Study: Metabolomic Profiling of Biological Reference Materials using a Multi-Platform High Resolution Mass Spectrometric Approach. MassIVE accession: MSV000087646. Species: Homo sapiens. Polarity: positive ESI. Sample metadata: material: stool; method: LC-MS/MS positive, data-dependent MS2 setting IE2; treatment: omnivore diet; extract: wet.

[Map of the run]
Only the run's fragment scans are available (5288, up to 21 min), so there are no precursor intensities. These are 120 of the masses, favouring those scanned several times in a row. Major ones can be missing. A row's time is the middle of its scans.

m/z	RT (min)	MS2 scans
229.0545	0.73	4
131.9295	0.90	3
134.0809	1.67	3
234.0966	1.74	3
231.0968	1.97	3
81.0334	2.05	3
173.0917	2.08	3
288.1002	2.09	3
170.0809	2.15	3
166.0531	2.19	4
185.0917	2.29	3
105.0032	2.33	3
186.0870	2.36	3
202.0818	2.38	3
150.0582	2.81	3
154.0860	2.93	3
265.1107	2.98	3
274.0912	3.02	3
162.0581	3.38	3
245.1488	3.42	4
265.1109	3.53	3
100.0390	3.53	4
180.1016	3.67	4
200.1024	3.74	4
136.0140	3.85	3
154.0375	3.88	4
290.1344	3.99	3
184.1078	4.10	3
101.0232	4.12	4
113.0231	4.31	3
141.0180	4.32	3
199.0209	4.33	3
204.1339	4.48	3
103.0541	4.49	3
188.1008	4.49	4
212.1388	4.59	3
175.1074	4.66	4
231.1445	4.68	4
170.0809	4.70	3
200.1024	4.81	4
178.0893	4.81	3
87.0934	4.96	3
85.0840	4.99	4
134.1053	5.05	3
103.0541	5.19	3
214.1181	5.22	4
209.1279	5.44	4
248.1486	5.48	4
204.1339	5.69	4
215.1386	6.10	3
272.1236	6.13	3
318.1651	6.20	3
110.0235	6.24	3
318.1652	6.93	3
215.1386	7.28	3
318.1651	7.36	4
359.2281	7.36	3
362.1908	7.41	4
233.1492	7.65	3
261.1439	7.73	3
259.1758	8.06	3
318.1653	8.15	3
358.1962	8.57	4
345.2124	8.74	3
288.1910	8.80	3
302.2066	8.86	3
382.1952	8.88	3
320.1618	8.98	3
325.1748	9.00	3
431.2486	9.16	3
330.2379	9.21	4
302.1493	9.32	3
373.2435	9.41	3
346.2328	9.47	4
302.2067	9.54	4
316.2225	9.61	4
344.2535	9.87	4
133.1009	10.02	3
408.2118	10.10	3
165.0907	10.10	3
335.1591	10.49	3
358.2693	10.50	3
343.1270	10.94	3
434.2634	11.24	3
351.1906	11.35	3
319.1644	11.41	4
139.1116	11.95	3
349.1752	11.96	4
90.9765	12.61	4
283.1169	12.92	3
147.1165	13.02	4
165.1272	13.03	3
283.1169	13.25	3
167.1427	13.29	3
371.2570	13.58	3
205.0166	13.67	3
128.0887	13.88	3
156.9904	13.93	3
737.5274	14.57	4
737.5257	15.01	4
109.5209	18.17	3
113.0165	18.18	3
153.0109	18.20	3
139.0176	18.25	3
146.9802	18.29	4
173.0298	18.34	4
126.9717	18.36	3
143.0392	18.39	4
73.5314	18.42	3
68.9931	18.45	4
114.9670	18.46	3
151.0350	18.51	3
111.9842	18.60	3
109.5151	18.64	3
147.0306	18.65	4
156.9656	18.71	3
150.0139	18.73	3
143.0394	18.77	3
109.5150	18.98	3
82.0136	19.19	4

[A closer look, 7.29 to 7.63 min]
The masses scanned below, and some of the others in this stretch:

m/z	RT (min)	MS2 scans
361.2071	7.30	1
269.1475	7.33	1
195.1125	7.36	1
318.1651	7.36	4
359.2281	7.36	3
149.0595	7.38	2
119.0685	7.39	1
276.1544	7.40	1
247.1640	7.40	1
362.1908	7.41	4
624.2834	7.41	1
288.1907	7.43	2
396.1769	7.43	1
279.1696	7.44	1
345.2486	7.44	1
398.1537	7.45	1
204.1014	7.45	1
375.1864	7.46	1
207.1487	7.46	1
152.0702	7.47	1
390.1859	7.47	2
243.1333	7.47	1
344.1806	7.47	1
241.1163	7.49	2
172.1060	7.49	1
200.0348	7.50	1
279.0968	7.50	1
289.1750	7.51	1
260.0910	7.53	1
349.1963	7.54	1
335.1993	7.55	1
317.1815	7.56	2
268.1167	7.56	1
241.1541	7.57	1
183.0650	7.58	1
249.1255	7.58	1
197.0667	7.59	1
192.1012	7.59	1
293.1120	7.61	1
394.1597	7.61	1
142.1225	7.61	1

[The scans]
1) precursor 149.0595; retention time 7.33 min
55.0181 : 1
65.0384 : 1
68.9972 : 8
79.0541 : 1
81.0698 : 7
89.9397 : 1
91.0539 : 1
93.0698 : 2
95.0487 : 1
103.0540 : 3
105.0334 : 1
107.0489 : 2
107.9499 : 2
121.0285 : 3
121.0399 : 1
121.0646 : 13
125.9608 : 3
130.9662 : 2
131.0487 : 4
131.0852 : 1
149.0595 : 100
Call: Composition C9H9O2+; not identified further. (p = 1.00).
Assigned peaks: 55.0181: C3H3O+; 65.0384: C5H5+; 68.9972: C3HO2+; 79.0541: C6H7+; 91.0539: C7H7+; 93.0698: C7H9+; 95.0487: C6H7O+; 103.0540: C8H7+; 105.0334: C7H5O+; 107.0489: C7H7O+; 121.0285: C7H5O2+; 121.0646: C8H9O+; 131.0487: C9H7O+; 149.0595: precursor

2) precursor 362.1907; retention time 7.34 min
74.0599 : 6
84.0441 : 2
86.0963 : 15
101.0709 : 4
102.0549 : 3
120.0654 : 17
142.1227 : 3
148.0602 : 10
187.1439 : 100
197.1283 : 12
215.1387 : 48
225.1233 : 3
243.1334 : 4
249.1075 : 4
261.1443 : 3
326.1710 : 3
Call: Likely formula C15H27N3O7 ([M+H]+, ion C15H28N3O7+). (p = 0.96).
Assigned peaks: 74.0599: C3H8NO+; 86.0963: C5H12N+; 101.0709: C4H9N2O+; 120.0654: C4H10NO3+; 148.0602: C5H10NO4+; 187.1439: C9H19N2O2+; 197.1283: C10H17N2O2+; 215.1387: C10H19N2O3+; 249.1075: C9H17N2O6+
Possible structures for C15H27N3O7 [M+H]+ (probability): Leu-Thr-Glu, CC(C)CC(N)C(=O)NC(C(=O)NC(CCC(=O)O)C(=O)O)C(C)O, p=0.12; Ile-Thr-Glu, CCC(C)C(N)C(=O)NC(C(=O)NC(CCC(=O)O)C(=O)O)C(C)O, p=0.09; other, p=0.79

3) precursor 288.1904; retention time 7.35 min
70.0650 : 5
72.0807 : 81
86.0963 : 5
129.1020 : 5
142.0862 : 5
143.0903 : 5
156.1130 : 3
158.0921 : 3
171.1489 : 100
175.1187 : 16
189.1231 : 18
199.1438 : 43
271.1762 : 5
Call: Likely formula C13H25N3O4 ([M+H]+, ion C13H26N3O4+). (p = 0.96).
Assigned peaks: 70.0650: C4H8N+; 72.0807: C4H10N+; 86.0963: C5H12N+; 129.1020: C6H13N2O+; 142.0862: C7H12NO2+; 171.1489: C9H19N2O+; 189.1231: C8H17N2O3+; 199.1438: C10H19N2O2+
Possible structures for C13H25N3O4 [M+H]+ (probability): Val-Val-Ala, CC(NC(=O)C(NC(=O)C(N)C(C)C)C(C)C)C(=O)O, p=0.27; Val-Ala-Val, CC(NC(=O)C(N)C(C)C)C(=O)NC(C(=O)O)C(C)C, p=0.07; other, p=0.66

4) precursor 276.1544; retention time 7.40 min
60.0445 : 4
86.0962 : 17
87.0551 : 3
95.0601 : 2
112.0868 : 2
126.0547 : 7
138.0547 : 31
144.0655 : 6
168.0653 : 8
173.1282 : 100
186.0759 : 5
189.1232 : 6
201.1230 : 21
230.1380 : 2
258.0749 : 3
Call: Likely formula C11H21N3O5 ([M+H]+, ion C11H22N3O5+). (p = 0.96).
Assigned peaks: 86.0962: C5H12N+; 126.0547: C6H8NO2+; 138.0547: C7H8NO2+; 144.0655: C6H10NO3+; 168.0653: C8H10NO3+; 173.1282: C8H17N2O2+; 186.0759: C8H12NO4+; 189.1232: C8H17N2O3+; 201.1230: C9H17N2O3+

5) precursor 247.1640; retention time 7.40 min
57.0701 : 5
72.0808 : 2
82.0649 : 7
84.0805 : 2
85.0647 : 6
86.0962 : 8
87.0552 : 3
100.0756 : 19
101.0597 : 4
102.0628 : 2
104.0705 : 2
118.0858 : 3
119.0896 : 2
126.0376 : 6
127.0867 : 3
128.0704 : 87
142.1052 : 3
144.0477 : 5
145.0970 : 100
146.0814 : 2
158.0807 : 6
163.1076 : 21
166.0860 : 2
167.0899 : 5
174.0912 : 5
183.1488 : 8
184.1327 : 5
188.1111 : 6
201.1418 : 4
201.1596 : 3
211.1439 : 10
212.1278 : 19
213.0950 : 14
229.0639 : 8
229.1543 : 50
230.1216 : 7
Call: Likely formula C11H22N2O4 ([M+H]+, ion C11H23N2O4+). (p = 0.83).
Assigned peaks: 57.0701: C4H9+; 82.0649: C5H8N+; 85.0647: C5H9O+; 86.0962: C5H12N+; 100.0756: C5H10NO+; 128.0704: C6H10NO2+; 145.0970: C6H13N2O2+; 158.0807: C7H12NO3+; 163.1076: C6H15N2O3+; 183.1488: C10H19N2O+; 184.1327: C10H18NO2+; 211.1439: C11H19N2O2+; 212.1278: C11H18NO3+; 229.1543: C11H21N2O3+

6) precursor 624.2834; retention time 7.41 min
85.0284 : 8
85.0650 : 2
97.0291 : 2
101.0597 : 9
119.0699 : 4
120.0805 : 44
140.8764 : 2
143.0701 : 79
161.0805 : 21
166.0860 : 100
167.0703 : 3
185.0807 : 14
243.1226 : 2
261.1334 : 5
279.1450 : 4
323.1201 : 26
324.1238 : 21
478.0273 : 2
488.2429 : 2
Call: Small ions: 161.0805 C7H13O4+, 143.0701 C7H11O3+, 120.0805 C8H10N+, 101.0597 C5H9O2+, 85.0284 C4H5O2+.

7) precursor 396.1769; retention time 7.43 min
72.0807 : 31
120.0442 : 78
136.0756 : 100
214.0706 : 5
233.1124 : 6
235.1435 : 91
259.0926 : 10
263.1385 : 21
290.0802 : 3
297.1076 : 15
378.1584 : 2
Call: Likely formula C18H25N3O7 ([M+H]+, ion C18H26N3O7+). (p = 0.95).
Assigned peaks: 72.0807: C4H10N+; 120.0442: C7H6NO+; 136.0756: C8H10NO+; 214.0706: C9H12NO5+; 233.1124: C9H17N2O5+; 235.1435: C13H19N2O2+; 259.0926: C10H15N2O6+; 263.1385: C14H19N2O3+; 297.1076: C13H17N2O6+
Possible structures for C18H25N3O7 [M+H]+ (probability): Tyr-Val-Asp, CC(C)C(NC(=O)C(N)Cc1ccc(O)cc1)C(=O)NC(CC(=O)O)C(=O)O, p=0.44; other, p=0.56

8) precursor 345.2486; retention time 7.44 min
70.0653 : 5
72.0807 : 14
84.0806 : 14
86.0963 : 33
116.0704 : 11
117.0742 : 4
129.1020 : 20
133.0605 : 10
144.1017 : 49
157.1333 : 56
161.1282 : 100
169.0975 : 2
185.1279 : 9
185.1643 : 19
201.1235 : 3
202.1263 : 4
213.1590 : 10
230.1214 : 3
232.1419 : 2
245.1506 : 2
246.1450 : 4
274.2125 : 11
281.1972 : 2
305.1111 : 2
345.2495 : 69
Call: Likely formula C16H32N4O4 ([M+H]+, ion C16H33N4O4+). (p = 0.95). Class: Polypeptides.
Assigned peaks: 70.0653: C4H8N+; 72.0807: C4H10N+; 84.0806: C5H10N+; 86.0963: C5H12N+; 116.0704: C5H10NO2+; 129.1020: C6H13N2O+; 133.0605: C4H9N2O3+; 144.1017: C7H14NO2+; 157.1333: C8H17N2O+; 161.1282: C7H17N2O2+; 185.1279: C9H17N2O2+; 185.1643: C10H21N2O+; 213.1590: C11H21N2O2+; 246.1450: C10H20N3O4+; 274.2125: C13H28N3O3+; 345.2495: precursor

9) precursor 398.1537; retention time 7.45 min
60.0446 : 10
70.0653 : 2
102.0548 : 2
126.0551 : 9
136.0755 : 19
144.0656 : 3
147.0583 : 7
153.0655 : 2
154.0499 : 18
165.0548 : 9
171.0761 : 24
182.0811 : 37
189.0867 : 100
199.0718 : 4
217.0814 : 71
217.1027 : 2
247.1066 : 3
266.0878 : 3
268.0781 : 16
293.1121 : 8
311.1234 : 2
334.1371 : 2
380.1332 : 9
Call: Likely formula C17H23N3O8 ([M+H]+, ion C17H24N3O8+). (p = 0.96).
Assigned peaks: 60.0446: C2H6NO+; 126.0551: C6H8NO2+; 136.0755: C8H10NO+; 154.0499: C7H8NO3+; 165.0548: C9H9O3+; 171.0761: C7H11N2O3+; 182.0811: C9H12NO3+; 189.0867: C7H13N2O4+; 217.0814: C8H13N2O5+; 268.0781: C7H14N3O8+; 293.1121: C14H17N2O5+
Possible structures for C17H23N3O8 [M+H]+ (probability): Ser-Glu-Tyr, NC(CO)C(=O)NC(CCC(=O)O)C(=O)NC(Cc1ccc(O)cc1)C(=O)O, p=0.49; other, p=0.51

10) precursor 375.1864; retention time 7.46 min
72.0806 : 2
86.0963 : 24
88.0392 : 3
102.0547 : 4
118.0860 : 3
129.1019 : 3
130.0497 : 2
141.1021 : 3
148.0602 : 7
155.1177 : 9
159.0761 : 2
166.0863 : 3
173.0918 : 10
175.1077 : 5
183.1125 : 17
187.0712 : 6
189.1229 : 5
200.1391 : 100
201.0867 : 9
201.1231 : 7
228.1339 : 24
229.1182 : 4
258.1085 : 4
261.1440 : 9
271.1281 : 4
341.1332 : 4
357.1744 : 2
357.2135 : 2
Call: Likely formula C15H26N4O7 ([M+H]+, ion C15H27N4O7+). (p = 0.98).
Assigned peaks: 86.0963: C5H12N+; 102.0547: C4H8NO2+; 148.0602: C5H10NO4+; 155.1177: C8H15N2O+; 173.0918: C7H13N2O3+; 175.1077: C7H15N2O3+; 183.1125: C9H15N2O2+; 187.0712: C7H11N2O4+; 189.1229: C8H17N2O3+; 200.1391: C9H18N3O2+; 201.0867: C8H13N2O4+; 201.1231: C9H17N2O3+; 228.1339: C10H18N3O3+; 229.1182: C10H17N2O4+; 261.1440: C11H21N2O5+; 271.1281: C12H19N2O5+

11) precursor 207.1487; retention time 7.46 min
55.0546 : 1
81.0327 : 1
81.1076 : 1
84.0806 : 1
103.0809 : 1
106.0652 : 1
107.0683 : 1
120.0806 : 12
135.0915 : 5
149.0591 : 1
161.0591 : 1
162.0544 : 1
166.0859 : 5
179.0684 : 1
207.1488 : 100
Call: Likely formula C12H18N2O ([M+H]+, ion C12H19N2O+). (p = 0.94).
Assigned peaks: 55.0546: C4H7+; 81.0327: C5H5O+; 84.0806: C5H10N+; 106.0652: C7H8N+; 120.0806: C8H10N+; 135.0915: C8H11N2+; 207.1488: precursor

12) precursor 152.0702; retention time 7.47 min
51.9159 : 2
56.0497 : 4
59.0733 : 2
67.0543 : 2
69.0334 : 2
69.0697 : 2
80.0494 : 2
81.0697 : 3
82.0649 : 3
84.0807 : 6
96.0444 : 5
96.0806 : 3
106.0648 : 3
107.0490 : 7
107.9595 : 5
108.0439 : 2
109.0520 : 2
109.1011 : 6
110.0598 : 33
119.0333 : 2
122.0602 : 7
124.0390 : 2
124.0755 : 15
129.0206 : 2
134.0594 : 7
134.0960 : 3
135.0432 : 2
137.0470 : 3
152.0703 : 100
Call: Composition C8H10NO2+; not identified further. (p = 1.00).
Assigned peaks: 56.0497: C3H6N+; 67.0543: C5H7+; 69.0334: C4H5O+; 69.0697: C5H9+; 80.0494: C5H6N+; 81.0697: C6H9+; 82.0649: C5H8N+; 96.0444: C5H6NO+; 96.0806: C6H10N+; 106.0648: C7H8N+; 107.0490: C7H7O+; 108.0439: C6H6NO+; 110.0598: C6H8NO+; 122.0602: C7H8NO+; 124.0390: C6H6NO2+; 124.0755: C7H10NO+; 134.0594: C8H8NO+; 135.0432: C8H7O2+; 152.0703: precursor

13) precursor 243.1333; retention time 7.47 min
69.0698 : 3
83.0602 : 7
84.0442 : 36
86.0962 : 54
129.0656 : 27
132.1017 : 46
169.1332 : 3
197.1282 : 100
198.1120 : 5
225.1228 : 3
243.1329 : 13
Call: Composition C11H19N2O4+; not identified further. (p = 1.00).
Assigned peaks: 83.0602: C4H7N2+; 84.0442: C4H6NO+; 86.0962: C5H12N+; 129.0656: C5H9N2O2+; 132.1017: C6H14NO2+; 197.1282: C10H17N2O2+; 198.1120: C10H16NO3+; 243.1329: precursor

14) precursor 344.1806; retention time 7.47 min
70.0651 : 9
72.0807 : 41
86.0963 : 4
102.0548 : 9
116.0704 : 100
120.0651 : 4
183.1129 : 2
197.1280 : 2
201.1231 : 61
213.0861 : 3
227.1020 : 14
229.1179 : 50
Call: Likely formula C15H25N3O6 ([M+H]+, ion C15H26N3O6+). (p = 1.00).
Assigned peaks: 70.0651: C4H8N+; 72.0807: C4H10N+; 102.0548: C4H8NO2+; 116.0704: C5H10NO2+; 201.1231: C9H17N2O3+; 227.1020: C10H15N2O4+; 229.1179: C10H17N2O4+
Possible structures for C15H25N3O6 [M+H]+ (probability): Val-Glu-Pro, CC(C)C(N)C(=O)NC(CCC(=O)O)C(=O)N1CCCC1C(=O)O, p=0.38; Glu-Val-Pro, CC(C)C(NC(=O)C(N)CCC(=O)O)C(=O)N1CCCC1C(=O)O, p=0.11; other, p=0.51

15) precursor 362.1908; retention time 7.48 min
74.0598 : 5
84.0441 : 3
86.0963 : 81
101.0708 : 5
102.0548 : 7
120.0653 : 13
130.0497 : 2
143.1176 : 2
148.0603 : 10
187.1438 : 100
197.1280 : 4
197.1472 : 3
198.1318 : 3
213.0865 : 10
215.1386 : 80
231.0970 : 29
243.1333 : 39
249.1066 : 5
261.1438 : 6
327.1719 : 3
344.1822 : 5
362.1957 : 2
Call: Likely formula C15H27N3O7 ([M+H]+, ion C15H28N3O7+). (p = 0.97).
Assigned peaks: 74.0598: C3H8NO+; 86.0963: C5H12N+; 101.0708: C4H9N2O+; 102.0548: C4H8NO2+; 120.0653: C4H10NO3+; 148.0603: C5H10NO4+; 187.1438: C9H19N2O2+; 213.0865: C9H13N2O4+; 215.1386: C10H19N2O3+; 231.0970: C9H15N2O5+; 243.1333: C11H19N2O4+; 261.1438: C11H21N2O5+; 344.1822: C15H26N3O6+; 362.1957: precursor
Possible structures for C15H27N3O7 [M+H]+ (probability): Leu-Thr-Glu, CC(C)CC(N)C(=O)NC(C(=O)NC(CCC(=O)O)C(=O)O)C(C)O, p=0.12; Ile-Thr-Glu, CCC(C)C(N)C(=O)NC(C(=O)NC(CCC(=O)O)C(=O)O)C(C)O, p=0.09; other, p=0.79

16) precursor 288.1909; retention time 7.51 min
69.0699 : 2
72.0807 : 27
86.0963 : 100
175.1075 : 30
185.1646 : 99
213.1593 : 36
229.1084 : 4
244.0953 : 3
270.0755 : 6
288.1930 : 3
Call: Likely formula C13H25N3O4 ([M+H]+, ion C13H26N3O4+). (p = 0.98).
Assigned peaks: 72.0807: C4H10N+; 86.0963: C5H12N+; 175.1075: C7H15N2O3+; 185.1646: C10H21N2O+; 213.1593: C11H21N2O2+; 288.1930: precursor
Possible structures for C13H25N3O4 [M+H]+ (probability): Ile-Val-Gly, CCC(C)C(N)C(=O)NC(C(=O)NCC(=O)O)C(C)C, p=0.43; Val-Ile-Gly, CCC(C)C(NC(=O)C(N)C(C)C)C(=O)NCC(=O)O, p=0.04; other, p=0.53

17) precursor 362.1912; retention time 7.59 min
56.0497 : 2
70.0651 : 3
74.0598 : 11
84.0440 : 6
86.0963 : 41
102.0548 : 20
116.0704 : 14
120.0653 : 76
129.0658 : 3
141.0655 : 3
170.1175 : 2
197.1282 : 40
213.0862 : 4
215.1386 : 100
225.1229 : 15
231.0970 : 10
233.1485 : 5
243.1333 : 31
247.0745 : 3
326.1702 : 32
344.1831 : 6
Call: Likely formula C15H27N3O7 ([M+H]+, ion C15H28N3O7+). (p = 0.96). Class: Polypeptides.
Assigned peaks: 74.0598: C3H8NO+; 84.0440: C4H6NO+; 86.0963: C5H12N+; 102.0548: C4H8NO2+; 116.0704: C5H10NO2+; 120.0653: C4H10NO3+; 197.1282: C10H17N2O2+; 215.1386: C10H19N2O3+; 225.1229: C11H17N2O3+; 231.0970: C9H15N2O5+; 233.1485: C10H21N2O4+; 243.1333: C11H19N2O4+; 326.1702: C15H24N3O5+
Possible structures for C15H27N3O7 [M+H]+ (probability): Ile-Glu-Thr, CCC(C)C(N)C(=O)NC(CCC(=O)O)C(=O)NC(C(=O)O)C(C)O, p=0.25; Leu-Glu-Thr, CC(C)CC(N)C(=O)NC(CCC(=O)O)C(=O)NC(C(=O)O)C(C)O, p=0.05; other, p=0.70

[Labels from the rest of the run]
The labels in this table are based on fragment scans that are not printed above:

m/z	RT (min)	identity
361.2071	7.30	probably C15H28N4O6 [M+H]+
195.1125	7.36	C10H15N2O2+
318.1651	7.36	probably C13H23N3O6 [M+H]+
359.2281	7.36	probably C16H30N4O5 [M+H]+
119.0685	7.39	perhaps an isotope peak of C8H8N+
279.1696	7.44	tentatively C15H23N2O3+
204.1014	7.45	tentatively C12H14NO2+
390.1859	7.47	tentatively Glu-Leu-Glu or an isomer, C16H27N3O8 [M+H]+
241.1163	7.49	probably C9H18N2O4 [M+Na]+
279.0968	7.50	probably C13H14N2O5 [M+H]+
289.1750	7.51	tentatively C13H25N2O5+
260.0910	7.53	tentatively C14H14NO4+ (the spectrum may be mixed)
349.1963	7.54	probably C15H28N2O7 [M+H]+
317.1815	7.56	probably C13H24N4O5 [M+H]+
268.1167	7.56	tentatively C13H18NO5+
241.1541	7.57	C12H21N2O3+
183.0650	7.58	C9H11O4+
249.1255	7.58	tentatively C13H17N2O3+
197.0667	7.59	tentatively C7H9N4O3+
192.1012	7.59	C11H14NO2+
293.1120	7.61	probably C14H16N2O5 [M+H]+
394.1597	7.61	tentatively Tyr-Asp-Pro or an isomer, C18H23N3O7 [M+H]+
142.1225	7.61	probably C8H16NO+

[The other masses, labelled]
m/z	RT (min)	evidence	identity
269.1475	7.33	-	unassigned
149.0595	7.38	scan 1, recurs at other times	C9H9O2+ (perhaps background, or a peak's tail)
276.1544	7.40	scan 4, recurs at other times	probably C11H21N3O5 [M+H]+ (perhaps background, or a peak's tail)
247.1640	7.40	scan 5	probably C11H22N2O4 [M+H]+
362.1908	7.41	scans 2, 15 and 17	probably C15H27N3O7 [M+H]+
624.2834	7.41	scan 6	unassigned
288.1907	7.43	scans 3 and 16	probably C13H25N3O4 [M+H]+
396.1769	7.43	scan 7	probably C18H25N3O7 [M+H]+
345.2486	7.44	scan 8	probably C16H32N4O4 [M+H]+
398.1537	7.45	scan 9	probably C17H23N3O8 [M+H]+
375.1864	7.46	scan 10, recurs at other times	probably C15H26N4O7 [M+H]+ (perhaps background, or a peak's tail)
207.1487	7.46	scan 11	probably C12H18N2O [M+H]+
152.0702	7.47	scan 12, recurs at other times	C8H10NO2+ (perhaps background, or a peak's tail)
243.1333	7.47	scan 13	C11H19N2O4+
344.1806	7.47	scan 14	probably C15H25N3O6 [M+H]+
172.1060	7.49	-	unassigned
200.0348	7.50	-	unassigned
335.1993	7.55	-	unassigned